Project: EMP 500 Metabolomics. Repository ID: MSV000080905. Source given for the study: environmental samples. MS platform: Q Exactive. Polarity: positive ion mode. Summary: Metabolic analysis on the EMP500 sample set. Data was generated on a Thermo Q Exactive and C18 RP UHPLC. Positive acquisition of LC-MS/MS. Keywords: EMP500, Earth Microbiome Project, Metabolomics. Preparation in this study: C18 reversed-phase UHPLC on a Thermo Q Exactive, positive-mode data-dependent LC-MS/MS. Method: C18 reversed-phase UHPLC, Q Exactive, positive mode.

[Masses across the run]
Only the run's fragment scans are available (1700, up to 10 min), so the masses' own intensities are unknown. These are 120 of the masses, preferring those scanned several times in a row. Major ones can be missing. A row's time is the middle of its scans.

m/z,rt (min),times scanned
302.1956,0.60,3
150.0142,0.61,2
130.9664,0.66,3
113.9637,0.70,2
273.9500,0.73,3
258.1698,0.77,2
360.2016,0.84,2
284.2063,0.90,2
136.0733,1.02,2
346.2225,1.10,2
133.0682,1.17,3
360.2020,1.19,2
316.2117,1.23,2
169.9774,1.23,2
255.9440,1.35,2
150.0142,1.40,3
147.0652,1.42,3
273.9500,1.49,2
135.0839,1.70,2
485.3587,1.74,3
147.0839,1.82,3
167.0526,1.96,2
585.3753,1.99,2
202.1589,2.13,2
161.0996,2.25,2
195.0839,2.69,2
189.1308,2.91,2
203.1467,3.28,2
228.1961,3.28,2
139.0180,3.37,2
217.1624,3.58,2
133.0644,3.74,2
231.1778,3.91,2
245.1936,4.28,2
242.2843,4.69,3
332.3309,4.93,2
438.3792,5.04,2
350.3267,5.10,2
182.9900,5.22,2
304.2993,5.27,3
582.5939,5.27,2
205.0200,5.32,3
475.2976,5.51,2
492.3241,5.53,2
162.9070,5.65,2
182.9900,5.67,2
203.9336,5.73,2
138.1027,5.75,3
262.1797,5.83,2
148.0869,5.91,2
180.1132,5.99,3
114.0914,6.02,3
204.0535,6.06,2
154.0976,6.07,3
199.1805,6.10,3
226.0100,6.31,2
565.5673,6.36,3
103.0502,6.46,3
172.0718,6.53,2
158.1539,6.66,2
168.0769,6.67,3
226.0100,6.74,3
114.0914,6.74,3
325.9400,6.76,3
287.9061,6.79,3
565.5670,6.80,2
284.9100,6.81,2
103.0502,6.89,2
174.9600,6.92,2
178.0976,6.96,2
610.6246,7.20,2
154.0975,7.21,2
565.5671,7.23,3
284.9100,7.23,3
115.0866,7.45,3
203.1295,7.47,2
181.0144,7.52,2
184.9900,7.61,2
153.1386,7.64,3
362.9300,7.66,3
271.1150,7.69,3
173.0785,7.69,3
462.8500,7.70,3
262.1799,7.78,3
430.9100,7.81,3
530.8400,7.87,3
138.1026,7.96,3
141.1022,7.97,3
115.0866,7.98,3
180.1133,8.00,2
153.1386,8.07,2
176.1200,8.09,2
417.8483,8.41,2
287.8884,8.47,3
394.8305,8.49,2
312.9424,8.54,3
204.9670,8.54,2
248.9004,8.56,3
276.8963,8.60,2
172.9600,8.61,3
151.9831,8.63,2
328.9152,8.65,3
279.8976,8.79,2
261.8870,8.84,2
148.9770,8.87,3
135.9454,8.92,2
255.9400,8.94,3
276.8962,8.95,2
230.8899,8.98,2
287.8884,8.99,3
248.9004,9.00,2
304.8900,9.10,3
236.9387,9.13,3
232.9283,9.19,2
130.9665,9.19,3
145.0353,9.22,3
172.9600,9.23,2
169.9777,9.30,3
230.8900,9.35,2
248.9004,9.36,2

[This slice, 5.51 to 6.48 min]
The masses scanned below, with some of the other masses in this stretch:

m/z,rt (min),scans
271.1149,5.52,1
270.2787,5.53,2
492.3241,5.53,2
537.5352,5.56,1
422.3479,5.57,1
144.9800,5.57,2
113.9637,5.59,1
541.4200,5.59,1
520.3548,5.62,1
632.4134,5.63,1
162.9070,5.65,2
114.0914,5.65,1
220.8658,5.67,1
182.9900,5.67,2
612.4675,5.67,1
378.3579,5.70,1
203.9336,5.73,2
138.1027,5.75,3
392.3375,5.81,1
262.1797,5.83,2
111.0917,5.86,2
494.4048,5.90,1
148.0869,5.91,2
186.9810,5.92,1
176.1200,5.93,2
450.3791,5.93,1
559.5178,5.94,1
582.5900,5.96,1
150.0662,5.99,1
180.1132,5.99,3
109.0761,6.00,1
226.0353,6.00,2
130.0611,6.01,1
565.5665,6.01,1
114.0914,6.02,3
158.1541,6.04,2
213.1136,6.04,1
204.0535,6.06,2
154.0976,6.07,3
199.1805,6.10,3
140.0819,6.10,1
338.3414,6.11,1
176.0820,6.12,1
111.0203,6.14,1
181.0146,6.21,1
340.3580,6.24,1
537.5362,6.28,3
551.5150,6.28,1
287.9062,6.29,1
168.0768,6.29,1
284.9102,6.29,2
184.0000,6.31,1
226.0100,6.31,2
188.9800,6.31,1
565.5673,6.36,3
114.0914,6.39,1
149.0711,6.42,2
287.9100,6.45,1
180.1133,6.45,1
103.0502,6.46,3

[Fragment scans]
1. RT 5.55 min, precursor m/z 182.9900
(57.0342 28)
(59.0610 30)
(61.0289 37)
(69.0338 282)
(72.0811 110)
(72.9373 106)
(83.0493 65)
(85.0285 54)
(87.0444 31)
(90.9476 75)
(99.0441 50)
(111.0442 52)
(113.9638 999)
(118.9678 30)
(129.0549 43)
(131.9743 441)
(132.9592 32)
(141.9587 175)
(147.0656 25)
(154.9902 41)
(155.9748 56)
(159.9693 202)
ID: Reads as inorganic or metal-containing ion. This scan alone may not settle the call.

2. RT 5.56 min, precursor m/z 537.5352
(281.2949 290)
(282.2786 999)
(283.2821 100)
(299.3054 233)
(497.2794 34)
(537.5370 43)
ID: Assigned ions: 299.3054 C18H39N2O+, 282.2786 C18H36NO+, 281.2949 C18H37N2+. Tentatively N-[2-(hexadecanoylamino)ethyl]hexadecanamide, CCCCCCCCCCCCCCCC(=O)NCCNC(=O)CCCCCCCCCCCCCCC or a related isomer (C34H68N2O2, [M+H]+). Class: Fatty Acyls.

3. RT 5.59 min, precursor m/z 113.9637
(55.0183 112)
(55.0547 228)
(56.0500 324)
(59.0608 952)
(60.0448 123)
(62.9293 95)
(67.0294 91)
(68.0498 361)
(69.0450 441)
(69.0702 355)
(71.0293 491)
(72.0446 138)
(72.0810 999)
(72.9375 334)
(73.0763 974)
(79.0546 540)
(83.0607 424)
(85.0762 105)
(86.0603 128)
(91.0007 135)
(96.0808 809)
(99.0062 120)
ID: No confident match or formula.

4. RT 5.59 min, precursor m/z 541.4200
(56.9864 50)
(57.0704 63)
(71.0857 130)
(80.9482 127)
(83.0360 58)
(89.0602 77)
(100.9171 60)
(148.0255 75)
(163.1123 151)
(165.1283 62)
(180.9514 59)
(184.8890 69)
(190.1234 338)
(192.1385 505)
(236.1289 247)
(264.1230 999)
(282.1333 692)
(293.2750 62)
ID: Formula candidates: C30H57N2O6+, score 0.21. By mass alone: 163.1123 C11H15O+, 89.0602 C4H9O2+, 71.0857 C5H11+, 57.0704 C4H9+.

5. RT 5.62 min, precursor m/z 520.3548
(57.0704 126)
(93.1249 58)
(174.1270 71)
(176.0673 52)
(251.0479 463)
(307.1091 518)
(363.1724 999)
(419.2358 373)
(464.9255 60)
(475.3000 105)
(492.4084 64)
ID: Tentatively bis(2,4-ditert-butylphenyl) ethyl phosphate, CCOP(=O)(Oc1ccc(C(C)(C)C)cc1C(C)(C)C)Oc1ccc(C(C)(C)C)cc1C(C)(C)C (C30H47O4P, [M+NH4]+).
Ranked candidates for C30H47O4P [M+NH4]+: bis(2,4-ditert-butylphenyl) ethyl phosphate, CCOP(=O)(Oc1ccc(C(C)(C)C)cc1C(C)(C)C)Oc1ccc(C(C)(C)C)cc1C(C)(C)C (0.63); not listed (0.37)

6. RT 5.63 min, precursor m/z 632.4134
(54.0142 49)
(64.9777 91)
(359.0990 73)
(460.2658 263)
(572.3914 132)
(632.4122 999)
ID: Best ion formula, uncertain: C34H59NNaO8+.

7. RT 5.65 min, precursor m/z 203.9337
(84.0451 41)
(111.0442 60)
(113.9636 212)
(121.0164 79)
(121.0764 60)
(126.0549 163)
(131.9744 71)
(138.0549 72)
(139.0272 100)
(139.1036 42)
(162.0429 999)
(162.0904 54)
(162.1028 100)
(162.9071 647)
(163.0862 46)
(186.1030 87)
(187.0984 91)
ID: Unknown.

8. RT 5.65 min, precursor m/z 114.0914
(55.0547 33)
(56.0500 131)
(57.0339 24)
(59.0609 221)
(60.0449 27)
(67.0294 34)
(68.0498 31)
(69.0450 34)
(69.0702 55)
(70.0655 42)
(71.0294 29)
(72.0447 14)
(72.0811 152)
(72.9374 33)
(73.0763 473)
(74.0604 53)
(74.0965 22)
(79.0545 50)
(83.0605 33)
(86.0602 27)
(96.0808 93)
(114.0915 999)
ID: Likely formula C6H11NO ([M+H]+, ion C6H12NO+).

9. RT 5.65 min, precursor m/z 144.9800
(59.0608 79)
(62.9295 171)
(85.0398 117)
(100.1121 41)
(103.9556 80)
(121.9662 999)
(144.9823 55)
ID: Reads as inorganic or metal-containing ion. This scan alone may not settle the call.

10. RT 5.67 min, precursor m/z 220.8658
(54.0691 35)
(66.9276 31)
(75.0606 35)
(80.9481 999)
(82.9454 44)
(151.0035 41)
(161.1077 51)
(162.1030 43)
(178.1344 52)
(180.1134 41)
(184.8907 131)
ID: Reads as inorganic or metal-containing ion.

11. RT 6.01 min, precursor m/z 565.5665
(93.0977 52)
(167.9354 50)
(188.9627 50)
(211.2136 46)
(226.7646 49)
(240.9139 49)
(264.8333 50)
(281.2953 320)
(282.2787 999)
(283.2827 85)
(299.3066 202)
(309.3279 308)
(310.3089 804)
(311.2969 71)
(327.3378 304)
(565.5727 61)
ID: Fragment formulas: 282.2787 C18H36NO+, 281.2953 C18H37N2+. Likely N-[2-(hexadecanoylamino)ethyl]octadecanamide, CCCCCCCCCCCCCCCCCC(=O)NCCNC(=O)CCCCCCCCCCCCCCC or a close isomer (C36H72N2O2, [M+H]+). Class: Fatty Acyls.

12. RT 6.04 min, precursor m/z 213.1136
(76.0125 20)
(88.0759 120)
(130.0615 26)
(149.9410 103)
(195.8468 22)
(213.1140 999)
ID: Reads as inorganic or metal-containing ion. This scan alone may not settle the call.

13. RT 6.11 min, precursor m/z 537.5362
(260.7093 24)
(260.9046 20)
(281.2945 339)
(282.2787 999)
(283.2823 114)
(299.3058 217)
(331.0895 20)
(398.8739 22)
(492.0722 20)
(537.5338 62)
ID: Tentatively N-[2-(hexadecanoylamino)ethyl]hexadecanamide, CCCCCCCCCCCCCCCC(=O)NCCNC(=O)CCCCCCCCCCCCCCC or a related isomer (C34H68N2O2, [M+H]+). Class: Fatty Acyls.

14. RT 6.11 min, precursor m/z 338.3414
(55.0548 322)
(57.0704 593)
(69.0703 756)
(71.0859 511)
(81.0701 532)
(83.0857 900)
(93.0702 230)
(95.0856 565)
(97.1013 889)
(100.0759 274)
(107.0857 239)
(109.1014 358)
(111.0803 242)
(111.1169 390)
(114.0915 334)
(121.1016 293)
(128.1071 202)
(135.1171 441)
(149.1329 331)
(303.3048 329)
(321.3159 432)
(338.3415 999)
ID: Likely formula C22H43NO ([M+H]+, ion C22H44NO+). Class: Fatty Acyls.

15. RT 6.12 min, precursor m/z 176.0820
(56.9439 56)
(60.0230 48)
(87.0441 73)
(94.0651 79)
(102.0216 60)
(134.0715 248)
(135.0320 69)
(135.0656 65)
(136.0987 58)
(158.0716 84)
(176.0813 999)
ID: Fragments: 158.0716 C9H8N3+, 134.0715 C7H8N3+. Likely formula C9H9N3O ([M+H]+, ion C9H10N3O+).
Ranked candidates for C9H9N3O [M+H]+: 1-(3-methylimidazo[4,5-b]pyridin-7-yl)ethanone, CC(=O)c1ccnc2c1ncn2C (0.20); 1-(4-amino-1H-pyrrolo[2,3-b]pyridin-3-yl)ethanone, CC(=O)c1c[nH]c2nccc(N)c12 (0.05); not listed (0.75)

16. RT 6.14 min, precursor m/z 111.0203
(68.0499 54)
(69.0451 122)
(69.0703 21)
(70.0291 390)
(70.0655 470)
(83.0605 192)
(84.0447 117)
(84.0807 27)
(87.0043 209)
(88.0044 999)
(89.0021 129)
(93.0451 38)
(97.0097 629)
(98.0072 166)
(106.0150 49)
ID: No confident match or formula.

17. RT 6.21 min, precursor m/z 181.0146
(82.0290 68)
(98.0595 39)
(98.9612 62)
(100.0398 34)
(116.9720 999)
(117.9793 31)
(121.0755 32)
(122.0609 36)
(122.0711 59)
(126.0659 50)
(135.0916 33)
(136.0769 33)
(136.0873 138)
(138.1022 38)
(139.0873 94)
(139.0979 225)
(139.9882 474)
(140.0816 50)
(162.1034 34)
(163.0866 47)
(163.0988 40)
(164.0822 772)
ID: Reads as inorganic or metal-containing ion. This scan alone may not settle the call.

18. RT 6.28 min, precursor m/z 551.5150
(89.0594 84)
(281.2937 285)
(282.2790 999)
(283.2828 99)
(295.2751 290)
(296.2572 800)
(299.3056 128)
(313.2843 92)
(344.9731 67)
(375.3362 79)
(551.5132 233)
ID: Best ion formula, uncertain: C34H67N2O3+.

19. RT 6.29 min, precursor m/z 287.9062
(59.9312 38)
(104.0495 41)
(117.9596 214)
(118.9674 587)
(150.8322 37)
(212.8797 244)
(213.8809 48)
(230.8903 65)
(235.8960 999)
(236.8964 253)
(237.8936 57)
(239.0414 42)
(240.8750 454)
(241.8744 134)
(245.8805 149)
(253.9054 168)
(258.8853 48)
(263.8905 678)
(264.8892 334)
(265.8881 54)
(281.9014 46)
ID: Reads as inorganic or metal-containing ion.

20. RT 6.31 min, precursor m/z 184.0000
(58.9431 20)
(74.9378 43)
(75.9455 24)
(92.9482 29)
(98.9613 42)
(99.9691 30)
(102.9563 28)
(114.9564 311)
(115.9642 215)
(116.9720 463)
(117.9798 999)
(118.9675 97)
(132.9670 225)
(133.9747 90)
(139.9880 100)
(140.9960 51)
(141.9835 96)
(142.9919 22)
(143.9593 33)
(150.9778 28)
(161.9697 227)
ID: Reads as inorganic or metal-containing ion.

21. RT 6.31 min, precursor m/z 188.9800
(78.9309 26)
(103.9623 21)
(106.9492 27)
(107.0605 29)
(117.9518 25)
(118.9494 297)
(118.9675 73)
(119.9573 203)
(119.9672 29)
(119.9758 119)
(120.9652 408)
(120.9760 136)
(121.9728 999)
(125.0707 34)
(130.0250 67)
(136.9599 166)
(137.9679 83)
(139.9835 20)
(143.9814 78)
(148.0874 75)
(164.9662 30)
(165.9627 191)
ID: Reads as inorganic or metal-containing ion.

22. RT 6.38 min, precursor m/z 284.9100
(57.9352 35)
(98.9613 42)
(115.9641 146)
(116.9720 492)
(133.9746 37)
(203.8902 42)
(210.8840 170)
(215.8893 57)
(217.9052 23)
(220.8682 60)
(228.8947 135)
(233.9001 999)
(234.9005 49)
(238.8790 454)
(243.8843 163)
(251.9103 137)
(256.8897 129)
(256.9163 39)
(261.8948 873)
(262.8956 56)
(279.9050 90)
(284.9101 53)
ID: Reads as inorganic or metal-containing ion.

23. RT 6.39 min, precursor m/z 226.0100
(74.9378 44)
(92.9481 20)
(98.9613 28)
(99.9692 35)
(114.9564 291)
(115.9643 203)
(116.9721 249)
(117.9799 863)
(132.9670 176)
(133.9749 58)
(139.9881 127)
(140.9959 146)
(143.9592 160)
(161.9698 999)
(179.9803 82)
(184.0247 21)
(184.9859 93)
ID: Reads as inorganic or metal-containing ion.

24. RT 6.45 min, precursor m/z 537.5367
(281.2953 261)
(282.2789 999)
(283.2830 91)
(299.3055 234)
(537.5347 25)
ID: Peaks explained: 282.2789 C18H36NO+, 281.2953 C18H37N2+. Tentatively N-[2-(hexadecanoylamino)ethyl]hexadecanamide, CCCCCCCCCCCCCCCC(=O)NCCNC(=O)CCCCCCCCCCCCCCC or a related isomer (C34H68N2O2, [M+H]+). Class: Fatty Acyls.

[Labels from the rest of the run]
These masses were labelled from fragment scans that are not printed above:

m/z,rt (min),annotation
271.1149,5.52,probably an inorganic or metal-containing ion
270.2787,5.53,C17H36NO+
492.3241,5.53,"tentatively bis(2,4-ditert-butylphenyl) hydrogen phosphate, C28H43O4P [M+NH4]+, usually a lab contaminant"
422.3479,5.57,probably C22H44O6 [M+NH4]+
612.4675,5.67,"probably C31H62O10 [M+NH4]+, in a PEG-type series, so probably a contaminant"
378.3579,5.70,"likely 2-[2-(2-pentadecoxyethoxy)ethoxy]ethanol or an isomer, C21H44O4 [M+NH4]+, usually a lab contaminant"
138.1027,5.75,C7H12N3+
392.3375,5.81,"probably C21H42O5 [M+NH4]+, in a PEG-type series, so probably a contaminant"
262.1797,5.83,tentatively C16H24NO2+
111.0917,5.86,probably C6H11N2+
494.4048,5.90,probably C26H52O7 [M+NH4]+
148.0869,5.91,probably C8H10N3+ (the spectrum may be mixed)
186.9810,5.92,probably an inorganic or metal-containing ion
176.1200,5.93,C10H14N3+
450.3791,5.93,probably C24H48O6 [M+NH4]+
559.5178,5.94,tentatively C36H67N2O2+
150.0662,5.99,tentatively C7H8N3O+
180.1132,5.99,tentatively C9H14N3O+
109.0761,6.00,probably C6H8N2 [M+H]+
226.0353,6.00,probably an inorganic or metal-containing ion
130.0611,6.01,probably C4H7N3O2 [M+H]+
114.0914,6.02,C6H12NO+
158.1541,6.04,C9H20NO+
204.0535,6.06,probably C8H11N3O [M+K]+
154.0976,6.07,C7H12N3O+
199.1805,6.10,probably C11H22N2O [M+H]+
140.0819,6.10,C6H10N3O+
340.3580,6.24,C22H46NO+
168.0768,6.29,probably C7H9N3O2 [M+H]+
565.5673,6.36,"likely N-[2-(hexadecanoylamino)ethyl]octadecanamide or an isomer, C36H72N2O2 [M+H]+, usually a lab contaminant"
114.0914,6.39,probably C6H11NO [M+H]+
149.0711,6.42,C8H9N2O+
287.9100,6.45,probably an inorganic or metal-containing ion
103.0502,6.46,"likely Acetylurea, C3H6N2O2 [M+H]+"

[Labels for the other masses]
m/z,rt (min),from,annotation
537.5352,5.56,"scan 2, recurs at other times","tentatively N-[2-(hexadecanoylamino)ethyl]hexadecanamide or an isomer, C34H68N2O2 [M+H]+, usually a lab contaminant (perhaps background, or a peak's tail)"
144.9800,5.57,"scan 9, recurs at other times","probably an inorganic or metal-containing ion (perhaps background, or a peak's tail)"
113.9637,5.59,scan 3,no label
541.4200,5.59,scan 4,no label
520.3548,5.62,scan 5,"tentatively bis(2,4-ditert-butylphenyl) ethyl phosphate, C30H47O4P [M+NH4]+, usually a lab contaminant"
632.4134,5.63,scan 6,tentatively C34H59NNaO8+
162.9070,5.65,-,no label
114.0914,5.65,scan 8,probably C6H11NO [M+H]+
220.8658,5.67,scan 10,probably an inorganic or metal-containing ion
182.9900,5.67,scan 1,probably an inorganic or metal-containing ion
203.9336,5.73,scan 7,no label
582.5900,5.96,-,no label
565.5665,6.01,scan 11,"likely N-[2-(hexadecanoylamino)ethyl]octadecanamide or an isomer, C36H72N2O2 [M+H]+, usually a lab contaminant"
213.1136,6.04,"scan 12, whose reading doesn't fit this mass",no label
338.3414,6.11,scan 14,probably C22H43NO [M+H]+
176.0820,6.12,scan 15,probably C9H9N3O [M+H]+
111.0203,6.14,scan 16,no label
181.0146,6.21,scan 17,probably an inorganic or metal-containing ion
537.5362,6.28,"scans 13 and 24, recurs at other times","tentatively N-[2-(hexadecanoylamino)ethyl]hexadecanamide or an isomer, C34H68N2O2 [M+H]+, usually a lab contaminant (perhaps background, or a peak's tail)"
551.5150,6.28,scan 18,tentatively C34H67N2O3+
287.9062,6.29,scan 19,probably an inorganic or metal-containing ion
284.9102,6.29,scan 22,probably an inorganic or metal-containing ion
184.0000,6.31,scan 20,probably an inorganic or metal-containing ion
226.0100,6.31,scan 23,probably an inorganic or metal-containing ion
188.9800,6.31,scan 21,probably an inorganic or metal-containing ion
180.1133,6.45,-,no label